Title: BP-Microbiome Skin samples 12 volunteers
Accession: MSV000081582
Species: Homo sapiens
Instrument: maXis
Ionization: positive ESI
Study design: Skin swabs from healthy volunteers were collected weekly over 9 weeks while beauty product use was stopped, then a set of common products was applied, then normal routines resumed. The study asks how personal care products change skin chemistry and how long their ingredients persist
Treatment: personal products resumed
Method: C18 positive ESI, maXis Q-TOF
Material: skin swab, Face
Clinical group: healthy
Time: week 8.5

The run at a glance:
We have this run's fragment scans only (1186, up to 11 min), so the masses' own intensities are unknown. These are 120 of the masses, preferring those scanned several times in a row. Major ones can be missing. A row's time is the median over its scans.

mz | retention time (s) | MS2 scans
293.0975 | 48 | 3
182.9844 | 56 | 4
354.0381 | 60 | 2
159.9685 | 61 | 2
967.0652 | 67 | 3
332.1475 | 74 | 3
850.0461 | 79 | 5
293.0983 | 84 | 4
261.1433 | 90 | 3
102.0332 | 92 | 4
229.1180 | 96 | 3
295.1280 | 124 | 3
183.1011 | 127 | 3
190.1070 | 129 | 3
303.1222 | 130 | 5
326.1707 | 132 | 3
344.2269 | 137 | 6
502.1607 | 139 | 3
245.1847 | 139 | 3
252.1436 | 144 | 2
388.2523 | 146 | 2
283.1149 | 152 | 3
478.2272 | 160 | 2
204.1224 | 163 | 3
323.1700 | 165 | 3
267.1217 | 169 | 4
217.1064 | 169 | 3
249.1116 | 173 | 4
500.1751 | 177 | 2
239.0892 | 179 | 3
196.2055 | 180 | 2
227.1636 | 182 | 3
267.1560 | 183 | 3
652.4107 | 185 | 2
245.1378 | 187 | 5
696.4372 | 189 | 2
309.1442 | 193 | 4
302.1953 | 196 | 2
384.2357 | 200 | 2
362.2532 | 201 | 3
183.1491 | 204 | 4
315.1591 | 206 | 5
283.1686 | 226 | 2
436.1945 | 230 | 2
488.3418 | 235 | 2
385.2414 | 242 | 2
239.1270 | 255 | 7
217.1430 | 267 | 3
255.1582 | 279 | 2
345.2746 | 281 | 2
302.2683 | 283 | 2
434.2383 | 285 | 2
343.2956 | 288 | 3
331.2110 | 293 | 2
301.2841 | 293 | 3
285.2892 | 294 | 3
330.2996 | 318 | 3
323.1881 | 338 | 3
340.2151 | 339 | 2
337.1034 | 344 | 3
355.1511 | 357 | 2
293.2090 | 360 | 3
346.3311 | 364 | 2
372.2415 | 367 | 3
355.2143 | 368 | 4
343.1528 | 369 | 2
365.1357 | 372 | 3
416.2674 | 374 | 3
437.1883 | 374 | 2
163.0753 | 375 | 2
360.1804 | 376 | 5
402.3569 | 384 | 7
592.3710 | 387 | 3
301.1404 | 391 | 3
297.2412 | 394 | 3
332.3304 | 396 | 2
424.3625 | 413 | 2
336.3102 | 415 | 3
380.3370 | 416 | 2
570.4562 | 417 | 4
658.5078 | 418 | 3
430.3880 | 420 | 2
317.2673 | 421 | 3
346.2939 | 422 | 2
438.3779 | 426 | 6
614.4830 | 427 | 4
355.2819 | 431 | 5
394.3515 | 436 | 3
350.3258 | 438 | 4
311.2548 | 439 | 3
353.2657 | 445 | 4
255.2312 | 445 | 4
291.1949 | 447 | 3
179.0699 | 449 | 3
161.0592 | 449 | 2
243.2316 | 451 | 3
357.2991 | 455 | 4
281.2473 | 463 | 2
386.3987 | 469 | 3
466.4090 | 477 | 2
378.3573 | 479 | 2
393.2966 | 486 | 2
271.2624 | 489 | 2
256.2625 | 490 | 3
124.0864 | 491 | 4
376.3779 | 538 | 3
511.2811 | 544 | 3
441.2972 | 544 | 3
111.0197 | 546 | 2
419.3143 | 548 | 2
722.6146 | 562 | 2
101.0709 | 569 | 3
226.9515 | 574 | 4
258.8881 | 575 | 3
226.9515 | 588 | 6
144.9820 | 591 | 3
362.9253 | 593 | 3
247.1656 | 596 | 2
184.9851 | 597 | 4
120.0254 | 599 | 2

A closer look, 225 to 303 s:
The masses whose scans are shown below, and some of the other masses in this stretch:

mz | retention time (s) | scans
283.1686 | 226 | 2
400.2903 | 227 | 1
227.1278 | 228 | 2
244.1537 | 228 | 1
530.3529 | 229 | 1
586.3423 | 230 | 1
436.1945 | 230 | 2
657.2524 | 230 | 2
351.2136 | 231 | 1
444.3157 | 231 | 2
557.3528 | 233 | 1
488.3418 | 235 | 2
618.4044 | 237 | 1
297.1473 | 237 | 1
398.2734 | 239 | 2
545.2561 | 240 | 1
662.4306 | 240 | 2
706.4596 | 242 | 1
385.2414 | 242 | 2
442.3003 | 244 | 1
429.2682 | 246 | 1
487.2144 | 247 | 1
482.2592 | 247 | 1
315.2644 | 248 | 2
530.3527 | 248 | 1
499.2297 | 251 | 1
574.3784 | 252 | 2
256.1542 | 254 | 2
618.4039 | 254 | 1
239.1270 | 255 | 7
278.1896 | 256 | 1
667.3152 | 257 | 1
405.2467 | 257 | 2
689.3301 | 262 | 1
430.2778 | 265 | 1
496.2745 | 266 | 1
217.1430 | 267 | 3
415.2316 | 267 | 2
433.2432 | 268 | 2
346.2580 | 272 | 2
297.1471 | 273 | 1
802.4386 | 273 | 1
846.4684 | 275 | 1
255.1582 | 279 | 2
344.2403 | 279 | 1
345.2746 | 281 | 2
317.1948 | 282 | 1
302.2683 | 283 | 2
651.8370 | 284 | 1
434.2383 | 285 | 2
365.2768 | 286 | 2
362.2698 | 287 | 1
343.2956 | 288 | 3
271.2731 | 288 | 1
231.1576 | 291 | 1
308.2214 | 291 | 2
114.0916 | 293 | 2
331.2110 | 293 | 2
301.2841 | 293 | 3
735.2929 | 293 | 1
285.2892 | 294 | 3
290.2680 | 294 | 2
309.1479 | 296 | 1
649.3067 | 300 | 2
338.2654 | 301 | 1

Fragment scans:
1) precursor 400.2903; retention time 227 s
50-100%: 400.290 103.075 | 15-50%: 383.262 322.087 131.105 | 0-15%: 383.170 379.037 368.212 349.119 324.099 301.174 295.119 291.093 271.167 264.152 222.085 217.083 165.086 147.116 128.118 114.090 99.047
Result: Precursor loses NH3 to 383.262.

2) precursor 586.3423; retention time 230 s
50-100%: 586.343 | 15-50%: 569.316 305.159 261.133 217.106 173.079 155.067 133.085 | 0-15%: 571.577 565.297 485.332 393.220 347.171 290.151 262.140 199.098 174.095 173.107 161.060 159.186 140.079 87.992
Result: Precursor loses NH3 to 569.316. By mass alone: 159.186 C9H23N2+.

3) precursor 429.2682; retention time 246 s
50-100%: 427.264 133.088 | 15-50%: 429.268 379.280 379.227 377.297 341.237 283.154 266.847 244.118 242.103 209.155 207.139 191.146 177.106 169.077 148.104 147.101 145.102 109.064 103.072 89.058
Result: Tentative composition C19H41O10+. This spectrum alone may not be enough to confirm it. Much of the strong signal is not assigned to this ion.

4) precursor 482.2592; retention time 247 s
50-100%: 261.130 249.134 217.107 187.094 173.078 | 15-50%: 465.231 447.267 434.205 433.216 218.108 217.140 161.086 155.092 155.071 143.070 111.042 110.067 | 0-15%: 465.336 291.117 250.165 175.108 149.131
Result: Precursor loses NH3 to 465.231.

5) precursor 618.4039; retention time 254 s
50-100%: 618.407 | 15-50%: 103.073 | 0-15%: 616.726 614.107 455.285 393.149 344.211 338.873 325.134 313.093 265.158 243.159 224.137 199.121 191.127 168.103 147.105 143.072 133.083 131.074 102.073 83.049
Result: Tentative composition C28H60NO13+. This spectrum alone may not be enough to confirm it.

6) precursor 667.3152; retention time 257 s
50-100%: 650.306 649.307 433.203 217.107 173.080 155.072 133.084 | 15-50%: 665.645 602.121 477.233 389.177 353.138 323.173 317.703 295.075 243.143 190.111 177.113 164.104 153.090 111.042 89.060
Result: Tentative composition C28H48N6NaO9S+. This spectrum alone may not be enough to confirm it.
Annotated peaks:
- 89.060 C4H9O2+
- 153.090 C9H13O2+
- 190.111 C6H16N5S+

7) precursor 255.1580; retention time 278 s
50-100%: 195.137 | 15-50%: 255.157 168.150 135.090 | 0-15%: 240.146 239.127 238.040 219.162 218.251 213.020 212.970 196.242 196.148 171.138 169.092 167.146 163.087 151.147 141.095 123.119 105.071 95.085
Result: Tentative composition C14H23O4+. This scan alone may not settle the call.
Annotated peaks:
- 95.085 C7H11+
- 105.071 C8H9+
- 151.147 C11H19+
- 171.138 C10H19O2+ (C4H4O2 lost)
- 195.137 C12H19O2+ (C2H4O2 lost)
- 239.127 C13H19O4+ (CH4 lost)
- 255.157 C14H23O4+ precursor

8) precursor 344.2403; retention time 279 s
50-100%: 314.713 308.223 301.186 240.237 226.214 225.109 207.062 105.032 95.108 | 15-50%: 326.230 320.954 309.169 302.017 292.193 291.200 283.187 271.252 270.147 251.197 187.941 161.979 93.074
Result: Tentative composition C18H34NO5+. This scan alone may not settle the call. Much of the strong signal is not assigned to this ion.

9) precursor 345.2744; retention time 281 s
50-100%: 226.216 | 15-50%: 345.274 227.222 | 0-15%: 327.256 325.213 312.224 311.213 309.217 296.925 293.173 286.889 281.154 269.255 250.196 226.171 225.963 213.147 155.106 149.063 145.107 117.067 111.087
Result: C18H37N2O4+; most likely C18H36N2O4 as [M+H]+. No structure assigned. This scan alone may not settle the call.
Annotated peaks:
- 155.106 C9H15O2+
- 213.147 C12H21O3+
- 226.216 C14H28NO+
- 345.274 C18H37N2O4+ precursor
Candidates for C18H36N2O4 [M+H]+, with the chance of each:
- CCCCCCCCCCCC(=O)NCCN(CCO)CC(=O)O 46%
- not listed 54%

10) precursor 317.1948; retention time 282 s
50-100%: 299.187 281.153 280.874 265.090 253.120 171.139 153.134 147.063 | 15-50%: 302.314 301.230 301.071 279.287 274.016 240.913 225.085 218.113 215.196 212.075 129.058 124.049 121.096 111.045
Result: Tentative composition C16H29O6+. This scan alone may not settle the call. Much of the strong signal is not assigned to this ion.

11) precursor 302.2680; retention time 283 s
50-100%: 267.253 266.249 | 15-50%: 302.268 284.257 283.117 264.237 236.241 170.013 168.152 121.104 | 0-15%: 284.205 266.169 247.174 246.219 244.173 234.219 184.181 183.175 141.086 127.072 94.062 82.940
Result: Composition C17H36NO3+; not identified further. This scan alone may not settle the call. Much of the strong signal is not assigned to this ion.

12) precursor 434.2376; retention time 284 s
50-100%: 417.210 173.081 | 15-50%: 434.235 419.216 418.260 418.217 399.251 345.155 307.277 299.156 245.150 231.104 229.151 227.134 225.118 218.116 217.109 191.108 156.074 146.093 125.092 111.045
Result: Precursor loses NH3 to 417.210. By mass alone: 111.045 C6H7O2+.

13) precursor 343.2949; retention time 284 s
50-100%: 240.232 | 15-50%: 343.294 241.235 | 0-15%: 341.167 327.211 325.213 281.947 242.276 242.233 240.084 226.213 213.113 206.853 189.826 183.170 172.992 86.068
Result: Composition C19H39N2O3+; not identified further. Likely class: Carboxylic acids and derivatives. This scan alone may not settle the call.
Annotated peaks:
- 240.232 C15H30NO+
- 343.294 C19H39N2O3+ precursor

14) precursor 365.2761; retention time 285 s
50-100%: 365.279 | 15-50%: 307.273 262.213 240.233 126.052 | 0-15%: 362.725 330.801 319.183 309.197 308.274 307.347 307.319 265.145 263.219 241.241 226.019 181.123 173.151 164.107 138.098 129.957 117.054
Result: Likely Lauramidopropyl betaine, CCCCCCCCCCCC(=O)NCCC[N+](C)(C)CC(=O)[O-] or a close isomer (C19H38N2O3, [M+Na]+). Likely class: Carboxylic acids and derivatives.
Annotated peaks:
- 117.054 C5H9O3+
- 126.052 C4H9NNaO2+
- 164.107 C10H14NO+
- 181.123 C11H17O2+
- 240.233 C15H30NO+
- 262.213 C15H29NNaO+
- 365.279 C19H38N2NaO3+ precursor

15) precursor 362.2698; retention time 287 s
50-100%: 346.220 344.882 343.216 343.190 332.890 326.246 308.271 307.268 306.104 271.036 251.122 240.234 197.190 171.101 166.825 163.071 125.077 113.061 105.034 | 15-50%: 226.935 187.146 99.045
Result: Tentative composition C22H36NO3+. Much of the strong signal is not assigned to this ion.

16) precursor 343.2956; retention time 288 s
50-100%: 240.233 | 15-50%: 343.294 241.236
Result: Appears at about the same time as scan 14, and together they fit one molecule, C19H38N2O3, as [M+Na]+ there and [M+H]+ here. That would make the ion C19H39N2O3+.
Annotated peaks:
- 240.233 C15H30NO+
- 343.294 C19H39N2O3+ precursor

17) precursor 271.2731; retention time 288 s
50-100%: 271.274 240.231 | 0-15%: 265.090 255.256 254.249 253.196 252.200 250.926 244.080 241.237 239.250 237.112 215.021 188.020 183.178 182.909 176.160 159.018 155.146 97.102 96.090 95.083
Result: [M+H]+ of C16H34N2O; a weak lead is putrescine-C12:0, CCCCCCCCCCCC(=O)NCCCCN or something close to it.
Annotated peaks:
- 97.102 C7H13+
- 239.250 C15H31N2+ (CH4O lost)
- 240.231 C15H30NO+ (CH5N lost)
- 254.249 C16H32NO+ (NH3 lost)
- 271.274 C16H35N2O+ precursor

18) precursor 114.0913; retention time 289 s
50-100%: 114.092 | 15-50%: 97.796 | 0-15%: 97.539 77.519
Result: Composition C6H12NO+; not identified further. This scan alone may not settle the call.

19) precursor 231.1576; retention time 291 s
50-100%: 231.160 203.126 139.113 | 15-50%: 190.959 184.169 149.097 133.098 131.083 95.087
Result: Tentative composition C12H23O4+. This scan alone may not settle the call.

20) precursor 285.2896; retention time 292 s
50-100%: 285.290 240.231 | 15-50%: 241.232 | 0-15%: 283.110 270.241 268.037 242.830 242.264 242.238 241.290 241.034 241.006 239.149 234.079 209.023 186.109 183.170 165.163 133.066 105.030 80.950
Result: Composition C17H37N2O+; not identified further. This scan alone may not settle the call.

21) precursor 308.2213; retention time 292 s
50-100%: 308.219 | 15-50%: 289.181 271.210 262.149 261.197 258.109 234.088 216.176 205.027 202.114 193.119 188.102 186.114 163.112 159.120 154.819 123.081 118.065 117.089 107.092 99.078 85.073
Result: Tentative composition C18H30NO3+. This scan alone may not settle the call. Much of the strong signal is not assigned to this ion.

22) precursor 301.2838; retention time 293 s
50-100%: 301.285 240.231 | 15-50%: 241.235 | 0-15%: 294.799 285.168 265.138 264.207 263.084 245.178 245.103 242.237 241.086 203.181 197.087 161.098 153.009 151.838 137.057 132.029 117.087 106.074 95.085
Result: Tentative composition C17H37N2O2+.
Annotated peaks:
- 95.085 C7H11+
- 240.231 C15H30NO+ (C2H7NO lost)
- 301.285 C17H37N2O2+ precursor
Candidates, with the chance of each:
- lauramidopropyl dimethylamine oxide, CCCCCCCCCCCC(=O)NCCC[N+](C)(C)[O-] as [M+H]+ 27%
- N-[3-(2-hydroxyethylamino)propyl]dodecanamide, CCCCCCCCCCCC(=O)NCCCNCCO as [M+H]+ 4%
- N-[3-(2-aminoethoxy)propyl]dodecanamide, CCCCCCCCCCCC(=O)NCCCOCCN as [M+H]+ 3%
- 3-(dodecanoylamino)propyl-hydroxy-dimethylazanium, CCCCCCCCCCCC(=O)NCCC[N+](C)(C)O as [M]+ 3%
- not listed 63%

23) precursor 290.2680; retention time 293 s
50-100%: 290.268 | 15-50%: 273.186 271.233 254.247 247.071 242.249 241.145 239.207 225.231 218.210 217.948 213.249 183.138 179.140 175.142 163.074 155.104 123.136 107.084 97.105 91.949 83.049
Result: Tentative composition C16H36NO3+. This scan alone may not settle the call. Much of the strong signal is not assigned to this ion.

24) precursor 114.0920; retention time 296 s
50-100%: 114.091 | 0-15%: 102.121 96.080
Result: C6H12NO+; most likely C6H11NO as [M+H]+. No structure assigned. This scan alone may not settle the call.
Annotated peaks:
- 96.080 C6H10N+ (H2O lost)
- 114.091 C6H12NO+ precursor
Candidates for C6H11NO [M+H]+, with the chance of each:
- 5-imino-3-methylpentan-2-one, CC(=O)C(C)CC=N 14%
- 5-amino-3-methylidenepent-4-en-2-ol, C=C(C=CN)C(C)O 5%
- not listed 81%

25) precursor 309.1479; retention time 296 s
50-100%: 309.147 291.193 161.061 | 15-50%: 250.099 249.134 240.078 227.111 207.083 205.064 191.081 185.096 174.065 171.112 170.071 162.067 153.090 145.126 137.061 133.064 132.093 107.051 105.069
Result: Tentative composition C20H21O3+. This scan alone may not settle the call. Much of the strong signal is not assigned to this ion.

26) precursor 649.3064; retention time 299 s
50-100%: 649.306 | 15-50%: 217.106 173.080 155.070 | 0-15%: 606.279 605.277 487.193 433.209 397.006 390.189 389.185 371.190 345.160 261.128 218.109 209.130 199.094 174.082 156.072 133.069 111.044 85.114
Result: Tentative composition C30H49O15+.
Annotated peaks:
- 111.044 C6H7O2+
- 155.070 C8H11O3+
- 173.080 C8H13O4+
- 199.094 C10H15O4+
- 217.106 C10H17O5+
- 261.128 C19H17O+
- 345.160 C27H21+
- 371.190 C15H31O10+
- 433.209 C20H33O10+
- 605.277 C28H45O14+ (C2H4O lost)
- 649.306 C30H49O15+ precursor
Candidates for C30H48O15 [M+H]+, with the chance of each:
- O=C1CCCCC(=O)OCCOCCOC(=O)CCCCC(=O)OCCOCCOC(=O)CCCCC(=O)OCCOCCO1 (in silico) 22%
- not listed 78%

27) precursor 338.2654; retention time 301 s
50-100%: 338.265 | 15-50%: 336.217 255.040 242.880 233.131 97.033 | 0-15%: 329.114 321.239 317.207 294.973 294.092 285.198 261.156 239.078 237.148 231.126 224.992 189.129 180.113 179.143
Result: Tentative composition C18H37NNaO3+. Another ion of the same compound would help confirm this.

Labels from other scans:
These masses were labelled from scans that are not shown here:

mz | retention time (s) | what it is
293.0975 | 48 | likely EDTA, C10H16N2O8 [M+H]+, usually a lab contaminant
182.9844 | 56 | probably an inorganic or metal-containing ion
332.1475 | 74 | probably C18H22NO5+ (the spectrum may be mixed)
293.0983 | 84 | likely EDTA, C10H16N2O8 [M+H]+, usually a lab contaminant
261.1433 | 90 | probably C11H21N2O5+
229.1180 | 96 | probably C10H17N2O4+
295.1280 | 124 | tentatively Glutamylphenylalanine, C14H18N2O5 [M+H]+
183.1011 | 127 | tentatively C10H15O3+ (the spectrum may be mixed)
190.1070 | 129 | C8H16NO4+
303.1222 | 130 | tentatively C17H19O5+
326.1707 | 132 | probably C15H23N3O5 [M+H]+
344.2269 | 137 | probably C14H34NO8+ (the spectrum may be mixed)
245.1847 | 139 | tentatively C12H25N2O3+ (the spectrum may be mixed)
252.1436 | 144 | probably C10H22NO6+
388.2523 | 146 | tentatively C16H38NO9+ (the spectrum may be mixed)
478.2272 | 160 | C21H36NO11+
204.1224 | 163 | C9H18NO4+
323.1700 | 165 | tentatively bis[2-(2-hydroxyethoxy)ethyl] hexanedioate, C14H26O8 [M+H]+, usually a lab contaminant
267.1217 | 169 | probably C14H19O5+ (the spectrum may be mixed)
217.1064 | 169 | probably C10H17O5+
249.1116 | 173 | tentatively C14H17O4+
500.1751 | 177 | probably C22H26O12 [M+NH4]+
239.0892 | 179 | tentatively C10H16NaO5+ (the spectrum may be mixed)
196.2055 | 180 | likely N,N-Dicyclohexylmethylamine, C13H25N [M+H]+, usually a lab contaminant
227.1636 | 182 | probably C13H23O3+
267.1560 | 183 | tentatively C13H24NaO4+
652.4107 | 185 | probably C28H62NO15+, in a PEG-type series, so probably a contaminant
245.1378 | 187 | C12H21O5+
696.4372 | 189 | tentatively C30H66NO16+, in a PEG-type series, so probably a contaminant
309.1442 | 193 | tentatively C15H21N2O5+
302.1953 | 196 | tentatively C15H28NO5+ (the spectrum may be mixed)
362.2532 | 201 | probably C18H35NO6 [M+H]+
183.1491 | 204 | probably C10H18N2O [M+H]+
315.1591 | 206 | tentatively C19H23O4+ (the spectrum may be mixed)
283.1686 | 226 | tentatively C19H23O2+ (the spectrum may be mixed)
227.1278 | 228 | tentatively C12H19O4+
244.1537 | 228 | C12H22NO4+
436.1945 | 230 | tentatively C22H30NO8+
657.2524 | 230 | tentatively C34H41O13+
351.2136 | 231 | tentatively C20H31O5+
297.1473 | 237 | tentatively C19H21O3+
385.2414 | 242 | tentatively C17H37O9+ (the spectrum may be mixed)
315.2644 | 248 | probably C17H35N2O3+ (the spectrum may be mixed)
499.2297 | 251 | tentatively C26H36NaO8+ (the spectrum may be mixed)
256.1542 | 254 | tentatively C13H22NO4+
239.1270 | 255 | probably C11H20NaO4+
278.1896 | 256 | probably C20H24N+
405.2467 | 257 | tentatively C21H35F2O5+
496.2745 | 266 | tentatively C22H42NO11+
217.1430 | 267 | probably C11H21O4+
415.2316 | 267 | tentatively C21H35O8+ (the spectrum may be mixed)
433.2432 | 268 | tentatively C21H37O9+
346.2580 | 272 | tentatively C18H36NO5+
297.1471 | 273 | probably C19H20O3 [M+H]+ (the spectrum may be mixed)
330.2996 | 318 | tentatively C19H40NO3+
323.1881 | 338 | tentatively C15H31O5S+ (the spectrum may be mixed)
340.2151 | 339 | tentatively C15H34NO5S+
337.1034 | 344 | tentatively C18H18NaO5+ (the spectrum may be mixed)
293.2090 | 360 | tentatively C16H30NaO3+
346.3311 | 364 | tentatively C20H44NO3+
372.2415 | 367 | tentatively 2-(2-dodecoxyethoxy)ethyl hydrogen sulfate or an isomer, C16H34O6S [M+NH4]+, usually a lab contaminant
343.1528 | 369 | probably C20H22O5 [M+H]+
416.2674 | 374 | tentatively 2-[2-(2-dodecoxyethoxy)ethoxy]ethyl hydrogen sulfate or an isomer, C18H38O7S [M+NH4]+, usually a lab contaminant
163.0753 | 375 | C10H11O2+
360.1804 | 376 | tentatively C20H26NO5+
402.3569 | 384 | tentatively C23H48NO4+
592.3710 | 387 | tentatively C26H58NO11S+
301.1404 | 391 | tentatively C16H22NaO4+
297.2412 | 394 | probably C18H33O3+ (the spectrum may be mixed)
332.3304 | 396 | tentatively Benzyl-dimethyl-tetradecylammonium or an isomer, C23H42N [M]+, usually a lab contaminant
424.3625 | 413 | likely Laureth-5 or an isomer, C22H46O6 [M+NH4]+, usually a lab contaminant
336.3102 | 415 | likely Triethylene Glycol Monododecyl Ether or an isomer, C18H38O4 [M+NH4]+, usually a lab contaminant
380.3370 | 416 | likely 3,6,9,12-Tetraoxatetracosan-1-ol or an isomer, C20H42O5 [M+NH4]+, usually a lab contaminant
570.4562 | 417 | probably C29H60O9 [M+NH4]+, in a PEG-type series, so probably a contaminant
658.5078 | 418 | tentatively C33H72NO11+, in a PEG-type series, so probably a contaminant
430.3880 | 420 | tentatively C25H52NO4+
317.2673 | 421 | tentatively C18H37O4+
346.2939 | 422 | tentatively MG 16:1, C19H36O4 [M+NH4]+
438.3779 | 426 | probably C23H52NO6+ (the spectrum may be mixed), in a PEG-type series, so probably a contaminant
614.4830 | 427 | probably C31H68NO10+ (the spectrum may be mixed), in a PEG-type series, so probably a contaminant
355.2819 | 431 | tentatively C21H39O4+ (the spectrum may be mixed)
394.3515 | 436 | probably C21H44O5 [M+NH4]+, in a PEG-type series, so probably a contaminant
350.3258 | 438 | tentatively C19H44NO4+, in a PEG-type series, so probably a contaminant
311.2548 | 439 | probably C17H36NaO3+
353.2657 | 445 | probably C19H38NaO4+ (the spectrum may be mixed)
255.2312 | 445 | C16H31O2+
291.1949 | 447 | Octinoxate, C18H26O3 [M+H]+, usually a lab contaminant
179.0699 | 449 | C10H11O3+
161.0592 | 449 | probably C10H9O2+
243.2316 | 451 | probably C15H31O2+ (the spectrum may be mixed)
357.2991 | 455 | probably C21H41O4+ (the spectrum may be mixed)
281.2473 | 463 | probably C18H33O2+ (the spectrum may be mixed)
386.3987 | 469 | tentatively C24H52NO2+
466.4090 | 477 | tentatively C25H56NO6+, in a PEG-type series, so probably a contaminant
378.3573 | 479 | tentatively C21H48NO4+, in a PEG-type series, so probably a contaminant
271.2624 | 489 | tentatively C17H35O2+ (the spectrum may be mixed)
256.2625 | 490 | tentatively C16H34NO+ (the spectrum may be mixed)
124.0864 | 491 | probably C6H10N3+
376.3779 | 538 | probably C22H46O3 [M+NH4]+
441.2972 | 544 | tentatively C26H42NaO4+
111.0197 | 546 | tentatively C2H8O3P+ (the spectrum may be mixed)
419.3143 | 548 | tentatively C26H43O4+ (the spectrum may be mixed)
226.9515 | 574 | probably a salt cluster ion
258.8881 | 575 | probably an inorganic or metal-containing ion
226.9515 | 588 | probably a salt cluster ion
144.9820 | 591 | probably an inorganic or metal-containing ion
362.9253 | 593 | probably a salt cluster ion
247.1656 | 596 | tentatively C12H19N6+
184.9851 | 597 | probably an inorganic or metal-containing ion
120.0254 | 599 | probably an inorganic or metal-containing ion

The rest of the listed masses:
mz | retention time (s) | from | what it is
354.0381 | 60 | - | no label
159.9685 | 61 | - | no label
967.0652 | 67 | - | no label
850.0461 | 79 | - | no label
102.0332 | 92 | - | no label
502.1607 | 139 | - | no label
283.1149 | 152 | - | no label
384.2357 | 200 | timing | probably [M+Na]+ of the molecule that gives 362.2532 (C18H35NO6)
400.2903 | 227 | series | probably a PEG-type polymer or detergent, one of a series 44.026 Da apart in neutral mass
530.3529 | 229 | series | probably a PEG-type polymer or detergent, one of a series 44.026 Da apart in neutral mass
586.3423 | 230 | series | probably a PEG-type polymer or detergent, one of a series 44.026 Da apart in neutral mass
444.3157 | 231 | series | probably a PEG-type polymer or detergent, one of a series 44.026 Da apart in neutral mass
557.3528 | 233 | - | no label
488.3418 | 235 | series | probably a PEG-type polymer or detergent, one of a series 44.026 Da apart in neutral mass
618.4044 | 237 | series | probably a PEG-type polymer or detergent, one of a series 44.026 Da apart in neutral mass
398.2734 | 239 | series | probably a PEG-type polymer or detergent, one of a series 44.026 Da apart in neutral mass
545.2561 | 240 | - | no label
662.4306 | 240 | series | probably a PEG-type polymer or detergent, one of a series 44.026 Da apart in neutral mass
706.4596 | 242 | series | probably a PEG-type polymer or detergent, one of a series 44.026 Da apart in neutral mass
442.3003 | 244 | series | probably a PEG-type polymer or detergent, one of a series 44.026 Da apart in neutral mass
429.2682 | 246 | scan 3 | tentatively C19H41O10+ (the spectrum may be mixed)
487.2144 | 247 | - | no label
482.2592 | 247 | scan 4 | no label
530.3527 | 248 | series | probably a PEG-type polymer or detergent, one of a series 44.026 Da apart in neutral mass
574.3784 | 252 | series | probably a PEG-type polymer or detergent, one of a series 44.026 Da apart in neutral mass
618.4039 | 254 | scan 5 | tentatively C28H60NO13+, in a PEG-type series, so probably a contaminant
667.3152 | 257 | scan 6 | tentatively C28H48N6NaO9S+
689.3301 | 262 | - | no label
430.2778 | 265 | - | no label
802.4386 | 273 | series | probably a PEG-type polymer or detergent, one of a series 44.026 Da apart in neutral mass
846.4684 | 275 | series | probably a PEG-type polymer or detergent, one of a series 44.026 Da apart in neutral mass
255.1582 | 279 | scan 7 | tentatively C14H23O4+
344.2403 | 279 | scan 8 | tentatively C18H34NO5+ (the spectrum may be mixed)
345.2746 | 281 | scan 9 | probably C18H36N2O4 [M+H]+
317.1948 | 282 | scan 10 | tentatively C16H29O6+ (the spectrum may be mixed)
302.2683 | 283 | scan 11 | probably C17H36NO3+ (the spectrum may be mixed)
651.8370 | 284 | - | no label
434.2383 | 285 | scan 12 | no label
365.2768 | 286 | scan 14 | likely Lauramidopropyl betaine or an isomer, C19H38N2O3 [M+Na]+, usually a lab contaminant
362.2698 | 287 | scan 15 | tentatively C22H36NO3+ (the spectrum may be mixed)
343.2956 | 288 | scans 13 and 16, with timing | probably [M+H]+ of the molecule that gives 365.2768 (likely Lauramidopropyl betaine or an isomer), usually a lab contaminant
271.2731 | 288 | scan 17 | tentatively putrescine-C12:0 or an isomer, C16H34N2O [M+H]+
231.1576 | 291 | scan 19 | tentatively C12H23O4+
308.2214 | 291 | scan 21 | tentatively C18H30NO3+ (the spectrum may be mixed)
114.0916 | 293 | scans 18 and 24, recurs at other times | probably C6H11NO [M+H]+ (perhaps background, or a peak's tail)
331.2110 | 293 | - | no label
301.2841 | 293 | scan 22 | tentatively C17H37N2O2+
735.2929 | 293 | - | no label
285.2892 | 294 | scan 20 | probably C17H37N2O+
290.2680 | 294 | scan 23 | tentatively C16H36NO3+ (the spectrum may be mixed)
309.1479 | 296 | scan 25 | tentatively C20H21O3+ (the spectrum may be mixed)
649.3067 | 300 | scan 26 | tentatively C30H49O15+
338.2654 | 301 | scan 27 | tentatively C18H37NNaO3+
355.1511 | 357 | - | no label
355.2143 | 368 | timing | probably [M+H]+ of the molecule that gives 372.2415 (tentatively 2-(2-dodecoxyethoxy)ethyl hydrogen sulfate or an isomer), usually a lab contaminant
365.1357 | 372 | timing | probably [M+Na]+ of the molecule that gives 343.1528 (C20H22O5)
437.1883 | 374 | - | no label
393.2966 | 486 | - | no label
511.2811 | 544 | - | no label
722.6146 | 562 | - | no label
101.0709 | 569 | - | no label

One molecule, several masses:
- At 201 s, 2 masses probably come from one molecule, C18H35NO6: 362.2532 [M+H]+ and 384.2357 [M+Na]+.
- At 286 s, 2 masses probably come from one molecule, likely Lauramidopropyl betaine or an isomer (C19H38N2O3), usually a lab contaminant: 365.2768 [M+Na]+ and 343.2956 [M+H]+.
- At 367 s, 2 masses probably come from one molecule, tentatively 2-(2-dodecoxyethoxy)ethyl hydrogen sulfate or an isomer (C16H34O6S), usually a lab contaminant: 372.2415 [M+NH4]+ and 355.2143 [M+H]+.
- At 369 s, 2 masses probably come from one molecule, C20H22O5: 343.1528 [M+H]+ and 365.1357 [M+Na]+.